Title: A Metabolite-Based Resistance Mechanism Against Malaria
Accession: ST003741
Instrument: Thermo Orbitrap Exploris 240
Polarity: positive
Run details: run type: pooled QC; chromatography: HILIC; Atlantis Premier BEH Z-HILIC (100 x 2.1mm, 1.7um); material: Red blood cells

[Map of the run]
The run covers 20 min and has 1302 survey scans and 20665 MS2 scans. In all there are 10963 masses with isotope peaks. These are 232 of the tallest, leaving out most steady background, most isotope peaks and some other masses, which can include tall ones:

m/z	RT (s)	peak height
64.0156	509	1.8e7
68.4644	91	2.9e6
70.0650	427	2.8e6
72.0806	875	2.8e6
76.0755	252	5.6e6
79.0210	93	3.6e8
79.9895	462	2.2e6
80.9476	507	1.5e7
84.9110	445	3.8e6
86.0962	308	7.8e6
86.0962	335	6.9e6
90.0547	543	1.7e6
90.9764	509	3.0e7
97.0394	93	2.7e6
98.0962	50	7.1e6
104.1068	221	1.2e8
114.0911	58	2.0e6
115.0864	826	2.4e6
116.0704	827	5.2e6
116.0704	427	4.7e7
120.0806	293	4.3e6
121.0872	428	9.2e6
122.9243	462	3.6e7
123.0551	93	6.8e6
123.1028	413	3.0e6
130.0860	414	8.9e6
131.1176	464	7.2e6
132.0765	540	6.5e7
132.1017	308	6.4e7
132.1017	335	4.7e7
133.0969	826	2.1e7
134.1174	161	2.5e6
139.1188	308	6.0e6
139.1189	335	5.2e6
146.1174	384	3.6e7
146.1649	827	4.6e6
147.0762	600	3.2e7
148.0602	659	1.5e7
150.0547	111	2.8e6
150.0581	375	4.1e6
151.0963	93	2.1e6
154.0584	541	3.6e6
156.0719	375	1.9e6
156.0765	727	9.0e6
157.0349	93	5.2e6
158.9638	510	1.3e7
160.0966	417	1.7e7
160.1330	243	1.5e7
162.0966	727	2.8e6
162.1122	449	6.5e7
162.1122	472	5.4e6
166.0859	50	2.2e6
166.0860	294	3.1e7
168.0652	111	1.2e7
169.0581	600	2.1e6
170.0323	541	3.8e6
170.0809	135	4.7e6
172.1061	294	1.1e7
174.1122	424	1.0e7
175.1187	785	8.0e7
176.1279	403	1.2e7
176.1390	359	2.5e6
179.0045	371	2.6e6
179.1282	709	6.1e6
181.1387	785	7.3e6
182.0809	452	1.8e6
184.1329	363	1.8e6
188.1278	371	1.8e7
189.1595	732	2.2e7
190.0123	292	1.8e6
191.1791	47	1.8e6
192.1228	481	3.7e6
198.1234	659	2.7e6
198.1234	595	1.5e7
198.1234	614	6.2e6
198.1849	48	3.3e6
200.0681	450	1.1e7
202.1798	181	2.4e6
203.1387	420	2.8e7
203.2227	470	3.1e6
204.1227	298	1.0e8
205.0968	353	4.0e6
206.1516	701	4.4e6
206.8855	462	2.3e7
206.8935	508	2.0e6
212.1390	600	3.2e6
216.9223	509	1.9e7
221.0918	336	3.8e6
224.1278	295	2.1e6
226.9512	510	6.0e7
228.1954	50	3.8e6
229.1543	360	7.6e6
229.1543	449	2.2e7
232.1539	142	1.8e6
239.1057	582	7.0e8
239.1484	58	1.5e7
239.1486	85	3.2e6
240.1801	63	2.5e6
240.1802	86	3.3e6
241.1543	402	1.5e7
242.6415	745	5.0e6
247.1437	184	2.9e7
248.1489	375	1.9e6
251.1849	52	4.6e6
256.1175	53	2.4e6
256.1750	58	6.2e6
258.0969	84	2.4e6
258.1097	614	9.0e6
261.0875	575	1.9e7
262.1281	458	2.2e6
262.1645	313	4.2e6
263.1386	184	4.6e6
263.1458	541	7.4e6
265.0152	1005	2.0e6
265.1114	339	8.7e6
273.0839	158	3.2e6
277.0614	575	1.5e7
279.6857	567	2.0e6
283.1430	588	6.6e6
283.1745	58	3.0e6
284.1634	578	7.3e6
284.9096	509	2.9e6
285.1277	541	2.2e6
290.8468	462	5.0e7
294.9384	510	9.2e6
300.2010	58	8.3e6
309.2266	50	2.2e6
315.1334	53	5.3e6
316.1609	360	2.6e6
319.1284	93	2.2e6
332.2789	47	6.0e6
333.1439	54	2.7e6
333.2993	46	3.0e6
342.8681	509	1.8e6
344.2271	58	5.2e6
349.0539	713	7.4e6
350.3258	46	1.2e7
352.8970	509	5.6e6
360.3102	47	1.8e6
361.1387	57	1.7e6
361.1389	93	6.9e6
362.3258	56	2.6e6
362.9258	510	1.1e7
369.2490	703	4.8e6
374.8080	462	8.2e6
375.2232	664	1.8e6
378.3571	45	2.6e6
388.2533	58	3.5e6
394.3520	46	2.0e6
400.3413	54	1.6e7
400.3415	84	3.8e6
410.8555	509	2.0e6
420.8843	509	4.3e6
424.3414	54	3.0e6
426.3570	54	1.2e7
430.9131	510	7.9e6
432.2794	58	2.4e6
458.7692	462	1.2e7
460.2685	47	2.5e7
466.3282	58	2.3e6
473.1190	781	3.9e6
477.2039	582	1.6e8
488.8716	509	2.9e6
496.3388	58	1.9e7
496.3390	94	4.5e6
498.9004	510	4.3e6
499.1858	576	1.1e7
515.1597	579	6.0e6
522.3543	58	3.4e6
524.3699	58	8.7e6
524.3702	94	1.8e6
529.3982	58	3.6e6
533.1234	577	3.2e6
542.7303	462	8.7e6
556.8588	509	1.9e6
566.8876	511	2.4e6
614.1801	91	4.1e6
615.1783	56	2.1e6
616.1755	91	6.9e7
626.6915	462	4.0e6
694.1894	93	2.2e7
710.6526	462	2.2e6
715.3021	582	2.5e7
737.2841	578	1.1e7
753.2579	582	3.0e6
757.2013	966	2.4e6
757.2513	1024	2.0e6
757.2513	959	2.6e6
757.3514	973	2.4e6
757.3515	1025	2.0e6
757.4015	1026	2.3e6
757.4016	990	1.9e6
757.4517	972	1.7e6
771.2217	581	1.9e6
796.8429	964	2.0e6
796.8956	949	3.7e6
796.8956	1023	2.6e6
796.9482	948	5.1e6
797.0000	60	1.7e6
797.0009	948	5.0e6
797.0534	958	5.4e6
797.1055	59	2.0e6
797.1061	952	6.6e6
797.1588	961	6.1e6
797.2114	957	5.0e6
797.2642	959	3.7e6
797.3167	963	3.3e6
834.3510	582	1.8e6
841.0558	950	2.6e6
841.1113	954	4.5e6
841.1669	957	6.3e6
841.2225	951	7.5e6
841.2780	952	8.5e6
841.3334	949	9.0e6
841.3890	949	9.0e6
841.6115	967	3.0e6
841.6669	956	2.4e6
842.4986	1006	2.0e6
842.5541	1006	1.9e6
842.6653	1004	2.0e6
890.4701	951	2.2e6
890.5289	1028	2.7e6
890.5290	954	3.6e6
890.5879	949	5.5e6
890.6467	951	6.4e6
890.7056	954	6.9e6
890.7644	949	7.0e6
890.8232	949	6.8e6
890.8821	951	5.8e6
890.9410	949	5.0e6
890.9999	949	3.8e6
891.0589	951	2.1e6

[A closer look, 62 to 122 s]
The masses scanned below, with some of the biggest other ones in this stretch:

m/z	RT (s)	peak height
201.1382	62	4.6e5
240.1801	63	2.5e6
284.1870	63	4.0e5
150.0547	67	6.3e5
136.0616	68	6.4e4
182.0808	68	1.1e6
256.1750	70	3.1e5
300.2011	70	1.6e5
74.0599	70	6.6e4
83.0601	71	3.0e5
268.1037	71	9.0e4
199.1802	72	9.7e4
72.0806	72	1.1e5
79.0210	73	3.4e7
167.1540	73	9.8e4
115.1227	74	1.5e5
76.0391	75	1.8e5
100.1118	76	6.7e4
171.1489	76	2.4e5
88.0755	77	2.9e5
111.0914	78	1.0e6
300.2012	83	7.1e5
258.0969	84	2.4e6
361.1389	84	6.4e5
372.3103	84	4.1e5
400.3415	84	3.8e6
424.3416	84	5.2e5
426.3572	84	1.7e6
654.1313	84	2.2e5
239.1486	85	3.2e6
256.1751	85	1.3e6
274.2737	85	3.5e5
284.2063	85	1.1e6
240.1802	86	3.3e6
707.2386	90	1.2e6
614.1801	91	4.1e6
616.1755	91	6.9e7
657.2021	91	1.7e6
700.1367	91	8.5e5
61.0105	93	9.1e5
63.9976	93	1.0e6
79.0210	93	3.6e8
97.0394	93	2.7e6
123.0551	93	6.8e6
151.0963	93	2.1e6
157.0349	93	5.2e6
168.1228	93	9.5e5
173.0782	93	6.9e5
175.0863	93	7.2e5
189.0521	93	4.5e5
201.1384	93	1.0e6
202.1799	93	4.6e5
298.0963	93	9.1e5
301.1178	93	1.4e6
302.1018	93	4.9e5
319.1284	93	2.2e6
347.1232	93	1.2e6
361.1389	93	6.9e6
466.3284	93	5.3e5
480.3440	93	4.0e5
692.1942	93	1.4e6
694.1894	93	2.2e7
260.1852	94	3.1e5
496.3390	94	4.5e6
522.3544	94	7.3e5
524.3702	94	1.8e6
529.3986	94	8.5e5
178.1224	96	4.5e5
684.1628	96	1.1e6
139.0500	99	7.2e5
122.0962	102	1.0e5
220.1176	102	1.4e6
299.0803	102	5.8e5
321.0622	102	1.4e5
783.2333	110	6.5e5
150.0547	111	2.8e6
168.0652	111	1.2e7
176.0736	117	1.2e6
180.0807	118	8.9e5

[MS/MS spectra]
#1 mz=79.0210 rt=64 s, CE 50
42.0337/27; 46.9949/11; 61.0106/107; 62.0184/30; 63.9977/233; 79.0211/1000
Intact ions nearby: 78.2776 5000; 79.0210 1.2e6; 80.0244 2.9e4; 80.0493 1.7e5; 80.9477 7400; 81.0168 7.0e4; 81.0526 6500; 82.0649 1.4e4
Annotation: [M+H]+ of C2H6OS, probably Dimethyl sulfoxide, C[S+](C)[O-]. (p = 0.78).
Annotated peaks: m/z 46.9949 CH3S+ loss of CH4O; m/z 61.0106 C2H5S+ loss of H2O; m/z 79.0211 C2H7OS+ (precursor)
Chance of each structure for C2H6OS [M+H]+: Dimethyl sulfoxide, C[S+](C)[O-] 0.78; none of these 0.22

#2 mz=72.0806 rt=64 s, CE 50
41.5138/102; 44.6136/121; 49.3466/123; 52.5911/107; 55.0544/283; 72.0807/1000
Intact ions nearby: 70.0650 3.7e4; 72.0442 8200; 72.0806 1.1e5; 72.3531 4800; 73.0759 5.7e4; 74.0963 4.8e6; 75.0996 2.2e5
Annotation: Ion formula C4H10N+; adduct and structure open. A better scan would help confirm this.

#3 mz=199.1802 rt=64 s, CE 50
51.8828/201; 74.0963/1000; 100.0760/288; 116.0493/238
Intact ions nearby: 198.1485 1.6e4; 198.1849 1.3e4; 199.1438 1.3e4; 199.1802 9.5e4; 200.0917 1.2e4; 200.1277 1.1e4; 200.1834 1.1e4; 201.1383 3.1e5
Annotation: Likely formula C11H22N2O ([M+H]+, ion C11H23N2O+). (p = 0.81). Likely class: Organic carbonic acids and derivatives.
Annotated peaks: m/z 74.0963 C4H12N+ loss of C7H11NO; m/z 100.0760 C5H10NO+ loss of C6H13N
Chance of each structure for C11H22N2O [M+H]+: 3-cyclohexyl-1,1-diethylurea, CCN(CC)C(=O)NC1CCCCC1 0.37; none of these 0.63

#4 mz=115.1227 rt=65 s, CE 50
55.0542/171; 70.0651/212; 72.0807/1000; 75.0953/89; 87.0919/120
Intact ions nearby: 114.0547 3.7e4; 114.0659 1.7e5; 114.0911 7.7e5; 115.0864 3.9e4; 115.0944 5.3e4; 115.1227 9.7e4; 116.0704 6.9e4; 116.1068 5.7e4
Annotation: Likely formula C6H14N2 ([M+H]+, ion C6H15N2+). (p = 0.74) The spectrum may be mixed.
Annotated peaks: m/z 55.0542 C4H7+ loss of C2H8N2; m/z 70.0651 C4H8N+ loss of C2H7N; m/z 72.0807 C4H10N+ loss of C2H5N; m/z 87.0919 C4H11N2+ loss of C2H4
Chance of each structure for C6H14N2 [M+H]+: 2,4,5-trimethylimidazolidine, CC1NC(C)C(C)N1 0.05; 2-methyl-1,3-diazepane, CC1NCCCCN1 0.04; N'-ethenylbutane-1,4-diamine, C=CNCCCCN 0.04; 2-(aziridin-1-yl)-2-methylpropan-1-amine, CC(C)(CN)N1CC1 0.03; none of these 0.84

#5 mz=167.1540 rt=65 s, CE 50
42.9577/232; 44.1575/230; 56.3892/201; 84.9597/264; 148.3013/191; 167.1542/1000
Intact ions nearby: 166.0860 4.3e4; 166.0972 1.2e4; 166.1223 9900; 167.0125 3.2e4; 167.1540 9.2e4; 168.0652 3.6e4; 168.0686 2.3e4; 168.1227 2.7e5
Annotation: Best ion formula, uncertain: C10H19N2+. A better scan would help confirm this. Some main peaks are unassigned, so the spectrum may be mixed.

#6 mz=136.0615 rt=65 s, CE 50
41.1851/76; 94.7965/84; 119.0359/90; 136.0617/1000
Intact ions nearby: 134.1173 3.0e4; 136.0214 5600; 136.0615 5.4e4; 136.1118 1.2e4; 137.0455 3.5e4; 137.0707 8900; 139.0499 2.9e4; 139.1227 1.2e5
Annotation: Ion formula C5H6N5+; adduct and structure open. A better scan would help confirm this.

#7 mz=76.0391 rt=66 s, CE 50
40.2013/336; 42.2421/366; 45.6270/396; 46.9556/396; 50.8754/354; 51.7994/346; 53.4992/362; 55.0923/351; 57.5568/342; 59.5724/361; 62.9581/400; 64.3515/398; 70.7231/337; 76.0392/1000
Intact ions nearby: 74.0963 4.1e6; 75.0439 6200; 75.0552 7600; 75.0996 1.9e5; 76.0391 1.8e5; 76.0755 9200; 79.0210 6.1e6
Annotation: Best ion formula, uncertain: C2H6NO2+. A better scan would help confirm this. Some main peaks are unassigned, so the spectrum may be mixed.

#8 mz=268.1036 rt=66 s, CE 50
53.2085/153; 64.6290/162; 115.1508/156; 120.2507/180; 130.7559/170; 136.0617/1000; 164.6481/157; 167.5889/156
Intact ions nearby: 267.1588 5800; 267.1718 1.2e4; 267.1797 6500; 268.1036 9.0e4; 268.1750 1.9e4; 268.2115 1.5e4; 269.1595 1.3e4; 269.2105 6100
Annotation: Ion formula C10H14N5O4+; adduct and structure open. A better scan would help confirm this. Some main peaks are unassigned, so the spectrum may be mixed.

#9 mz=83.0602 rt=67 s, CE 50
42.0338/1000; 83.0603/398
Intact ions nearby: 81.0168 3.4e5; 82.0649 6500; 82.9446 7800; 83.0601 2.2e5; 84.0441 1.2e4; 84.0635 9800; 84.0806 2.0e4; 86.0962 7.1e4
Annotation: Ion formula C4H7N2+; adduct and structure open. A better scan would help confirm this. (p = 0.97).
Annotated peaks: m/z 42.0338 C2H4N+ loss of C2H3N; m/z 83.0603 C4H7N2+ (precursor)

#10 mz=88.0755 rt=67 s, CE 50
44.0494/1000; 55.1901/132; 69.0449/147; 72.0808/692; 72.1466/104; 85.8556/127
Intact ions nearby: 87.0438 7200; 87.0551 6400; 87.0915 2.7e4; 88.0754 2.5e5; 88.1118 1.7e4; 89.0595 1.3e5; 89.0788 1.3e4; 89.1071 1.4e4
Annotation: Likely formula C4H9NO ([M+H]+, ion C4H10NO+).

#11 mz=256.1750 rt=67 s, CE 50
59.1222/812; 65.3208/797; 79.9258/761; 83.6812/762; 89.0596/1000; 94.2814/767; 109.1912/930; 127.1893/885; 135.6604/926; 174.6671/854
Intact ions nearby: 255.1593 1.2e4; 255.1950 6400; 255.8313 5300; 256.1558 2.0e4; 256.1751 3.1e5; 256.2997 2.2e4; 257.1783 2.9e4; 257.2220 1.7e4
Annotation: Ion formula C10H26NO6+; adduct and structure open. A better scan would help confirm this. Some main peaks are unassigned, so the spectrum may be mixed.

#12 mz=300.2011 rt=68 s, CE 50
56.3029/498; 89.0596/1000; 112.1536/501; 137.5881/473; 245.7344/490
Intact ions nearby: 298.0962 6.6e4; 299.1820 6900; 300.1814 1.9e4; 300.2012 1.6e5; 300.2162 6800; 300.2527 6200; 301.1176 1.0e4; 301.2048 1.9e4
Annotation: Best ion formula, uncertain: C12H30NO7+. A better scan would help confirm this. Some main peaks are unassigned, so the spectrum may be mixed.

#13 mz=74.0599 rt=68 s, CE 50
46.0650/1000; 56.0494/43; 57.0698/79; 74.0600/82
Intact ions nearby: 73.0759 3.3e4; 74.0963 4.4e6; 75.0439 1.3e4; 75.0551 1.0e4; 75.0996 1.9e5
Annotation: Likely formula C3H7NO ([M+H]+, ion C3H8NO+). (p = 0.98) The spectrum may be mixed.
Annotated peaks: m/z 46.0650 C2H8N+ loss of CO; m/z 56.0494 C3H6N+ loss of H2O; m/z 74.0600 C3H8NO+ (precursor)
Chance of each structure for C3H7NO [M+H]+: Dimethylformamide, CN(C)C=O 0.49; N-Methylacetamide, CNC(C)=O 0.11; none of these 0.40

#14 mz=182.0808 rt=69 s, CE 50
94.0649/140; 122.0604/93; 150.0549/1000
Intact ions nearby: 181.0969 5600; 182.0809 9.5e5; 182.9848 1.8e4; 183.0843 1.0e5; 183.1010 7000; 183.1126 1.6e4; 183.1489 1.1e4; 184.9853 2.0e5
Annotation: Likely formula C9H11NO3 ([M+H]+, ion C9H12NO3+). (p = 0.98).
Annotated peaks: m/z 94.0649 C6H8N+ loss of C3H4O3; m/z 122.0604 C7H8NO+ loss of C2H4O2; m/z 150.0549 C8H8NO2+ loss of CH4O
Chance of each structure for C9H11NO3 [M+H]+: 3-hydroxy-5-(methoxymethyl)-2-methylpyridine-4-carbaldehyde, COCc1cnc(C)c(O)c1C=O 0.13; 1-methoxy-6-methyl-1,3-dihydrofuro[3,4-c]pyridin-7-ol, COC1OCc2cnc(C)c(O)c21 0.07; none of these 0.80

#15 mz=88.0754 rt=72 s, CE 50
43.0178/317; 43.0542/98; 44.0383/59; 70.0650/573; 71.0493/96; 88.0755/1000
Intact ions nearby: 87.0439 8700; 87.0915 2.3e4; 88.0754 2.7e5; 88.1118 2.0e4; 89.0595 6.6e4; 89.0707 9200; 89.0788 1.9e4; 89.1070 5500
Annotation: Likely formula C4H9NO ([M+H]+, ion C4H10NO+). (p = 0.93).
Annotated peaks: m/z 43.0178 C2H3O+ loss of C2H7N; m/z 43.0542 C3H7+ loss of CH3NO; m/z 70.0650 C4H8N+ loss of H2O; m/z 71.0493 C4H7O+ loss of NH3; m/z 88.0755 C4H10NO+ (precursor)
Chance of each structure for C4H9NO [M+H]+: 3-aminobutan-2-one, CC(=O)C(C)N 0.19; none of these 0.81

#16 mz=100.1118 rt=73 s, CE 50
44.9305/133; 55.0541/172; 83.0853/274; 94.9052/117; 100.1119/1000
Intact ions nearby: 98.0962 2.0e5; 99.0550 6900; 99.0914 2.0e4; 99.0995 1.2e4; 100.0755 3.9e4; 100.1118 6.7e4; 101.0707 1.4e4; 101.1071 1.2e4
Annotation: Ion formula C6H14N+; adduct and structure open. (p = 1.00).
Annotated peaks: m/z 55.0541 C4H7+ loss of C2H7N; m/z 83.0853 C6H11+ loss of NH3; m/z 100.1119 C6H14N+ (precursor)

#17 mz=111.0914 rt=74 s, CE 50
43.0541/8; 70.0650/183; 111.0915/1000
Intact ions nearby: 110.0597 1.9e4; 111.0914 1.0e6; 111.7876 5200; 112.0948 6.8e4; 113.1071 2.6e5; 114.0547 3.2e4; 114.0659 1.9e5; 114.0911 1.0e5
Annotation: Ion formula C6H11N2+; adduct and structure open. (p = 0.99).
Annotated peaks: m/z 43.0541 C3H7+ loss of C3H4N2; m/z 70.0650 C4H8N+ loss of C2H3N; m/z 111.0915 C6H11N2+ (precursor)

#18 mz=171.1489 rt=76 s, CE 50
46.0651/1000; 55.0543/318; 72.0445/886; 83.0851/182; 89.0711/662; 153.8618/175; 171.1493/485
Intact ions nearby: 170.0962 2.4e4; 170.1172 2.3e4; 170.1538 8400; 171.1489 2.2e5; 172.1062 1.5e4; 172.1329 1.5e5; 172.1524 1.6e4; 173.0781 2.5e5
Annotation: Best structure, with high confidence: 3-Cyclohexyl-1,1-dimethylurea, CN(C)C(=O)NC1CCCCC1 (C9H18N2O, [M+H]+). (p = 0.92).
Annotated peaks: m/z 46.0651 C2H8N+ loss of C7H11NO; m/z 55.0543 C4H7+ loss of C5H12N2O; m/z 72.0445 C3H6NO+ loss of C6H13N; m/z 83.0851 C6H11+ from *C1CCCCC1; m/z 89.0711 C3H9N2O+ loss of C6H10; m/z 171.1493 C9H19N2O+ (precursor)
Chance of each structure for C9H18N2O [M+H]+: 3-Cyclohexyl-1,1-dimethylurea, CN(C)C(=O)NC1CCCCC1 0.92; none of these 0.08

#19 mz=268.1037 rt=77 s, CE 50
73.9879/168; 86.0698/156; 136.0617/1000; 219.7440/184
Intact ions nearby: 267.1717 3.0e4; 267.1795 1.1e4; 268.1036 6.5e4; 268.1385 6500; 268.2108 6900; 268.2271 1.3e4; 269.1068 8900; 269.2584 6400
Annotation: Ion formula C10H14N5O4+; adduct and structure open. (p = 0.93).
Annotated peaks: m/z 73.9879 CNO3+ loss of C9H14N4O; m/z 136.0617 C5H6N5+ loss of C5H8O4
Chance of each structure for C10H13N5O4 [M+H]+: 2-(hydroxymethyl)-5-(2-imino-1H-purin-9-yl)oxolane-3,4-diol, N=c1nc2c(c[nH]1)ncn2C1OC(CO)C(O)C1O 0.15; Adenosine, Nc1ncnc2c1ncn2C1OC(CO)C(O)C1O 0.05; 2-(6-aminopurin-9-yl)oxane-3,4,5-triol, Nc1ncnc2c1ncn2C1OCC(O)C(O)C1O 0.04; none of these 0.76

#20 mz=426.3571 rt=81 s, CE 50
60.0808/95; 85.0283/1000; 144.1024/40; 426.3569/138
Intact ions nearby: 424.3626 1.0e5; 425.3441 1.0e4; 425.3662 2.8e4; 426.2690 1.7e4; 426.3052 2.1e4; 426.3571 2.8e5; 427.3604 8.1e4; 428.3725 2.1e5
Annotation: Ion formula C25H48NO4+; adduct and structure open. (p = 1.00). Likely class: Fatty Acyls.
Annotated peaks: m/z 60.0808 C3H10N+; m/z 85.0283 C4H5O2+; m/z 144.1024 C7H14NO2+; m/z 426.3569 C25H48NO4+ (precursor)

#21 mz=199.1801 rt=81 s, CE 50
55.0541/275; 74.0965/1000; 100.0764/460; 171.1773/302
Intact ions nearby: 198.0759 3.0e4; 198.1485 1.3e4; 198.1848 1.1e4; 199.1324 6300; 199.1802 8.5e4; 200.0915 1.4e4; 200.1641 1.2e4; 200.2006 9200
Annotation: Likely formula C11H22N2O ([M+H]+, ion C11H23N2O+). (p = 0.91).
Annotated peaks: m/z 55.0541 C4H7+ loss of C7H16N2O; m/z 74.0965 C4H12N+ loss of C7H11NO; m/z 100.0764 C5H10NO+ loss of C6H13N
Chance of each structure for C11H22N2O [M+H]+: 3-cyclohexyl-1,1-diethylurea, CCN(CC)C(=O)NC1CCCCC1 0.47; none of these 0.53

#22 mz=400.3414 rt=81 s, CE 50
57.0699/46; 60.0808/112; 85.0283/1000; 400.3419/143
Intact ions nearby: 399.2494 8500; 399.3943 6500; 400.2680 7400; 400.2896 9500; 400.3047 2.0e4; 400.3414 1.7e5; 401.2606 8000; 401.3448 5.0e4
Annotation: Ion formula C23H46NO4+; adduct and structure open. (p = 1.00). Likely class: Fatty Acyls.
Annotated peaks: m/z 57.0699 C4H9+; m/z 60.0808 C3H10N+; m/z 85.0283 C4H5O2+; m/z 400.3419 C23H46NO4+ (precursor)

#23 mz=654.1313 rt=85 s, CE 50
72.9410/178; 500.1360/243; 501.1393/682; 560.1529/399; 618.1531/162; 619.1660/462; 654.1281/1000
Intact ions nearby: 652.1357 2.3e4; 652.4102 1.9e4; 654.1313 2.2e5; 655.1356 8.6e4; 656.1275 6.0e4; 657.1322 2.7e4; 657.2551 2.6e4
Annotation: Not annotated.

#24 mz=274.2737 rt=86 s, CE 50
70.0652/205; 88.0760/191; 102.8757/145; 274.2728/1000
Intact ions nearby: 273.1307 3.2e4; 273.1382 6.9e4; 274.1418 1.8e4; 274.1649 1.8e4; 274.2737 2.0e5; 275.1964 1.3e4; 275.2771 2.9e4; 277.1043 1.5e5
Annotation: Ion formula C16H36NO2+; adduct and structure open. (p = 0.98).
Annotated peaks: m/z 70.0652 C4H8N+; m/z 88.0760 C4H10NO+ loss of C12H26O; m/z 274.2728 C16H36NO2+ (precursor)

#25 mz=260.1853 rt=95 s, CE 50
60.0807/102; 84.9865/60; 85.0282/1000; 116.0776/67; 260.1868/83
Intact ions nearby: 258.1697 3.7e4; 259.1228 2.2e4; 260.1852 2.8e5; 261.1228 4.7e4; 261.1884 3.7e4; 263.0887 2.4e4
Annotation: Ion formula C13H26NO4+; adduct and structure open. (p = 0.94). Likely class: Fatty Acyls.
Annotated peaks: m/z 60.0807 C3H10N+; m/z 85.0282 C4H5O2+ loss of C9H21NO2; m/z 260.1868 C13H26NO4+ (precursor)

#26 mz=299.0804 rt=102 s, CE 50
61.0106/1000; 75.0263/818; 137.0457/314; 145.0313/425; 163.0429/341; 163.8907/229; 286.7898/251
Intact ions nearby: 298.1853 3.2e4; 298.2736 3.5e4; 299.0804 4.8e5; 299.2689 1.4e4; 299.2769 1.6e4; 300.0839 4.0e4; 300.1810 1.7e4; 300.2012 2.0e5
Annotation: Tentative: 5'-Methylthioinosine (C11H14N4O4S, [M+H]+), CSCC1OC(n2cnc3c(=O)nc[nH]c32)C(O)C1O, or a close isomer.
Annotated peaks: m/z 61.0106 C2H5S+; m/z 75.0263 C3H7S+; m/z 137.0457 C5H5N4O+ loss of C6H10O3S; m/z 145.0313 C6H9O2S+ loss of C5H6N4O2; m/z 163.0429 C6H11O3S+ loss of C5H4N4O

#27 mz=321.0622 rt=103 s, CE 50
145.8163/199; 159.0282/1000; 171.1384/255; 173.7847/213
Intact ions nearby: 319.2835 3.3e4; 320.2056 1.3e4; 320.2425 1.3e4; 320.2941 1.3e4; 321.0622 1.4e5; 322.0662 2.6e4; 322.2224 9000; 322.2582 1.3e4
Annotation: Comes out with scan 26, and the two masses fit one molecule, C11H14N4O4S, as [M+H]+ there and [M+Na]+ here. [M+Na]+ of C11H14N4O4S, probably 5'-Methylthioinosine, CSCC1OC(n2cnc3c(=O)[nH]cnc32)C(O)C1O. Another ion of the same compound would help confirm this. (p = 0.71).
Annotated peaks: m/z 159.0282 C5H4N4NaO+ loss of C6H10O3S

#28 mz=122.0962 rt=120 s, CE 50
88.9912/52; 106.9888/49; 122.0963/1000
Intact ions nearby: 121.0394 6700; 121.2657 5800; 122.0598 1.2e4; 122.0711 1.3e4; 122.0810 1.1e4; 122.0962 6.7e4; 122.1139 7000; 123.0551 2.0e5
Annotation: Ion formula C8H12N+; adduct and structure open. A better scan would help confirm this.

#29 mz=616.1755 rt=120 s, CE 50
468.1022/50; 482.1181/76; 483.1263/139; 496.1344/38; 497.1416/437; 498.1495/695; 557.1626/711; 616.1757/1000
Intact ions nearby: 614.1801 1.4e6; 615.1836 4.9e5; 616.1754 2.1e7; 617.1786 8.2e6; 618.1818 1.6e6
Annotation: Ranked ion formulas (unconfirmed): C28H30N3O13+ 0.08.

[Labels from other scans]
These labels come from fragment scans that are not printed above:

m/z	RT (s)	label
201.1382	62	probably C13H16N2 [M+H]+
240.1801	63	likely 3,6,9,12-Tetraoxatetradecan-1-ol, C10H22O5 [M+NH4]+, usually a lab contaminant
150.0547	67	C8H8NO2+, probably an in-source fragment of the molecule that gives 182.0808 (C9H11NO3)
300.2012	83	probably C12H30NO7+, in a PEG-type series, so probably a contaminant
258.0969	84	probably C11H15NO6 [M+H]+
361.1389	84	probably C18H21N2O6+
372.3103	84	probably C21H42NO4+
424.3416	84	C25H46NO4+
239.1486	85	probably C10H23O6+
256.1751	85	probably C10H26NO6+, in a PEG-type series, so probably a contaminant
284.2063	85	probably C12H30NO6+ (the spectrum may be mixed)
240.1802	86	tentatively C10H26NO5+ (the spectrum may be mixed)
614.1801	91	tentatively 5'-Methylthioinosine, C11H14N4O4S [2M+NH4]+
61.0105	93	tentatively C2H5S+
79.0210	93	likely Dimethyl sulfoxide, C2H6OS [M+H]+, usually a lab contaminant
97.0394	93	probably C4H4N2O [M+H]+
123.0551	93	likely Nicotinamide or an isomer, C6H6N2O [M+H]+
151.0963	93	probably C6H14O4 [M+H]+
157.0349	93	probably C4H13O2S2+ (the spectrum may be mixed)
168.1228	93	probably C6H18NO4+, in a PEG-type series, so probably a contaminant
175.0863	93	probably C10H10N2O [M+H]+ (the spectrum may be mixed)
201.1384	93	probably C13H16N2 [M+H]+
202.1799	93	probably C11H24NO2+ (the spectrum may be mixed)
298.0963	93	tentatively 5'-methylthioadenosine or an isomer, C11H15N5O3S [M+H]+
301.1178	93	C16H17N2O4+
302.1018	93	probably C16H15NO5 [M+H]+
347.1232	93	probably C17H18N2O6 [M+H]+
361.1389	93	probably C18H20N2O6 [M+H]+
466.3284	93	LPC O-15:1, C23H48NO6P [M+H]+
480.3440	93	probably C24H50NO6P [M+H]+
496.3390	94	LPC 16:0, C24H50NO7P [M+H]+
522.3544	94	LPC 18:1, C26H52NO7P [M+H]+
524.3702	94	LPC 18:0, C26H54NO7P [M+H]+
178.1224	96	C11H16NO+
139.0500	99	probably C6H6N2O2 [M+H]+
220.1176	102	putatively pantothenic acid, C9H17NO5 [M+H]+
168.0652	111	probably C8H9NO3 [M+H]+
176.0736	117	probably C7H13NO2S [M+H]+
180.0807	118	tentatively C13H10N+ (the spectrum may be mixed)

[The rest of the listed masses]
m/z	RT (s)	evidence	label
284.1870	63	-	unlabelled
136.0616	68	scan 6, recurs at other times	probably C5H6N5+ (perhaps background, or a peak's tail)
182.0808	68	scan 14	probably C9H11NO3 [M+H]+
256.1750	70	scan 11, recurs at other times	probably C10H26NO6+ (the spectrum may be mixed) (perhaps background, or a peak's tail)
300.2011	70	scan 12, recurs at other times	tentatively C12H30NO7+ (the spectrum may be mixed) (perhaps background, or a peak's tail)
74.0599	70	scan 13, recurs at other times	probably C3H7NO [M+H]+ (the spectrum may be mixed) (perhaps background, or a peak's tail)
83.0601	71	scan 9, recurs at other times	probably C4H7N2+ (perhaps background, or a peak's tail)
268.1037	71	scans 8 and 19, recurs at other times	probably C10H14N5O4+ (the spectrum may be mixed) (perhaps background, or a peak's tail)
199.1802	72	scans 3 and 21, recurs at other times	probably C11H22N2O [M+H]+ (perhaps background, or a peak's tail)
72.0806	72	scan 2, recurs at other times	probably C4H10N+ (perhaps background, or a peak's tail)
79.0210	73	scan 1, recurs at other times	likely Dimethyl sulfoxide, C2H6OS [M+H]+, usually a lab contaminant (perhaps background, or a peak's tail)
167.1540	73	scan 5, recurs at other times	tentatively C10H19N2+ (the spectrum may be mixed) (perhaps background, or a peak's tail)
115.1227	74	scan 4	probably C6H14N2 [M+H]+ (the spectrum may be mixed)
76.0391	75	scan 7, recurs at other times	tentatively C2H6NO2+ (the spectrum may be mixed) (perhaps background, or a peak's tail)
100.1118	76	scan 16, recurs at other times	C6H14N+ (perhaps background, or a peak's tail)
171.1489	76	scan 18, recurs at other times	3-Cyclohexyl-1,1-dimethylurea, C9H18N2O [M+H]+ (perhaps background, or a peak's tail)
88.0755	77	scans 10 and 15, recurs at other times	probably C4H9NO [M+H]+ (perhaps background, or a peak's tail)
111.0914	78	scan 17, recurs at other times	C6H11N2+ (perhaps background, or a peak's tail)
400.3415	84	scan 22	C23H46NO4+
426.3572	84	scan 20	C25H48NO4+
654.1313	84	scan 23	unlabelled
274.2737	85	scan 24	C16H36NO2+
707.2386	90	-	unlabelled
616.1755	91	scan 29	unlabelled
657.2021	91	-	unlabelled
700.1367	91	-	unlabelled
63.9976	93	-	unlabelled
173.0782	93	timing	probably [M+Na]+ of the molecule that gives 151.0963 (C6H14O4)
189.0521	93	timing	probably [M+K]+ of the molecule that gives 151.0963 (C6H14O4)
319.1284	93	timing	probably [M+NH4]+ of the molecule that gives 302.1018 (C16H15NO5)
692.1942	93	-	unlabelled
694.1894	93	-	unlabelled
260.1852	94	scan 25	C13H26NO4+
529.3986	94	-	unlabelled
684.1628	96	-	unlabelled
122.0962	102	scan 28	probably C8H12N+
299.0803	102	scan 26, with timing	probably [M+H]+ of the molecule that gives 321.0622 (likely 5'-Methylthioinosine)
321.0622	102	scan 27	likely 5'-Methylthioinosine, C11H14N4O4S [M+Na]+
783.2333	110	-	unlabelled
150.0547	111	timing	probably [M+H-H2O]+ of the molecule that gives 168.0652 (C8H9NO3)

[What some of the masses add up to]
- At 68 s, 2 masses probably come from one molecule, C9H11NO3: 182.0808 [M+H]+ and 150.0547 fragment.
- At 93 s, 3 masses probably come from one molecule, C6H14O4: 151.0963 [M+H]+, 173.0782 [M+Na]+ and 189.0521 [M+K]+.
- At 93 s, 2 masses probably come from one molecule, C16H15NO5: 302.1018 [M+H]+ and 319.1284 [M+NH4]+.
- At 102 s, 2 masses probably come from one molecule, likely 5'-Methylthioinosine (C11H14N4O4S): 321.0622 [M+Na]+ and 299.0803 [M+H]+.
- At 111 s, 2 masses probably come from one molecule, C8H9NO3: 168.0652 [M+H]+ and 150.0547 [M+H-H2O]+.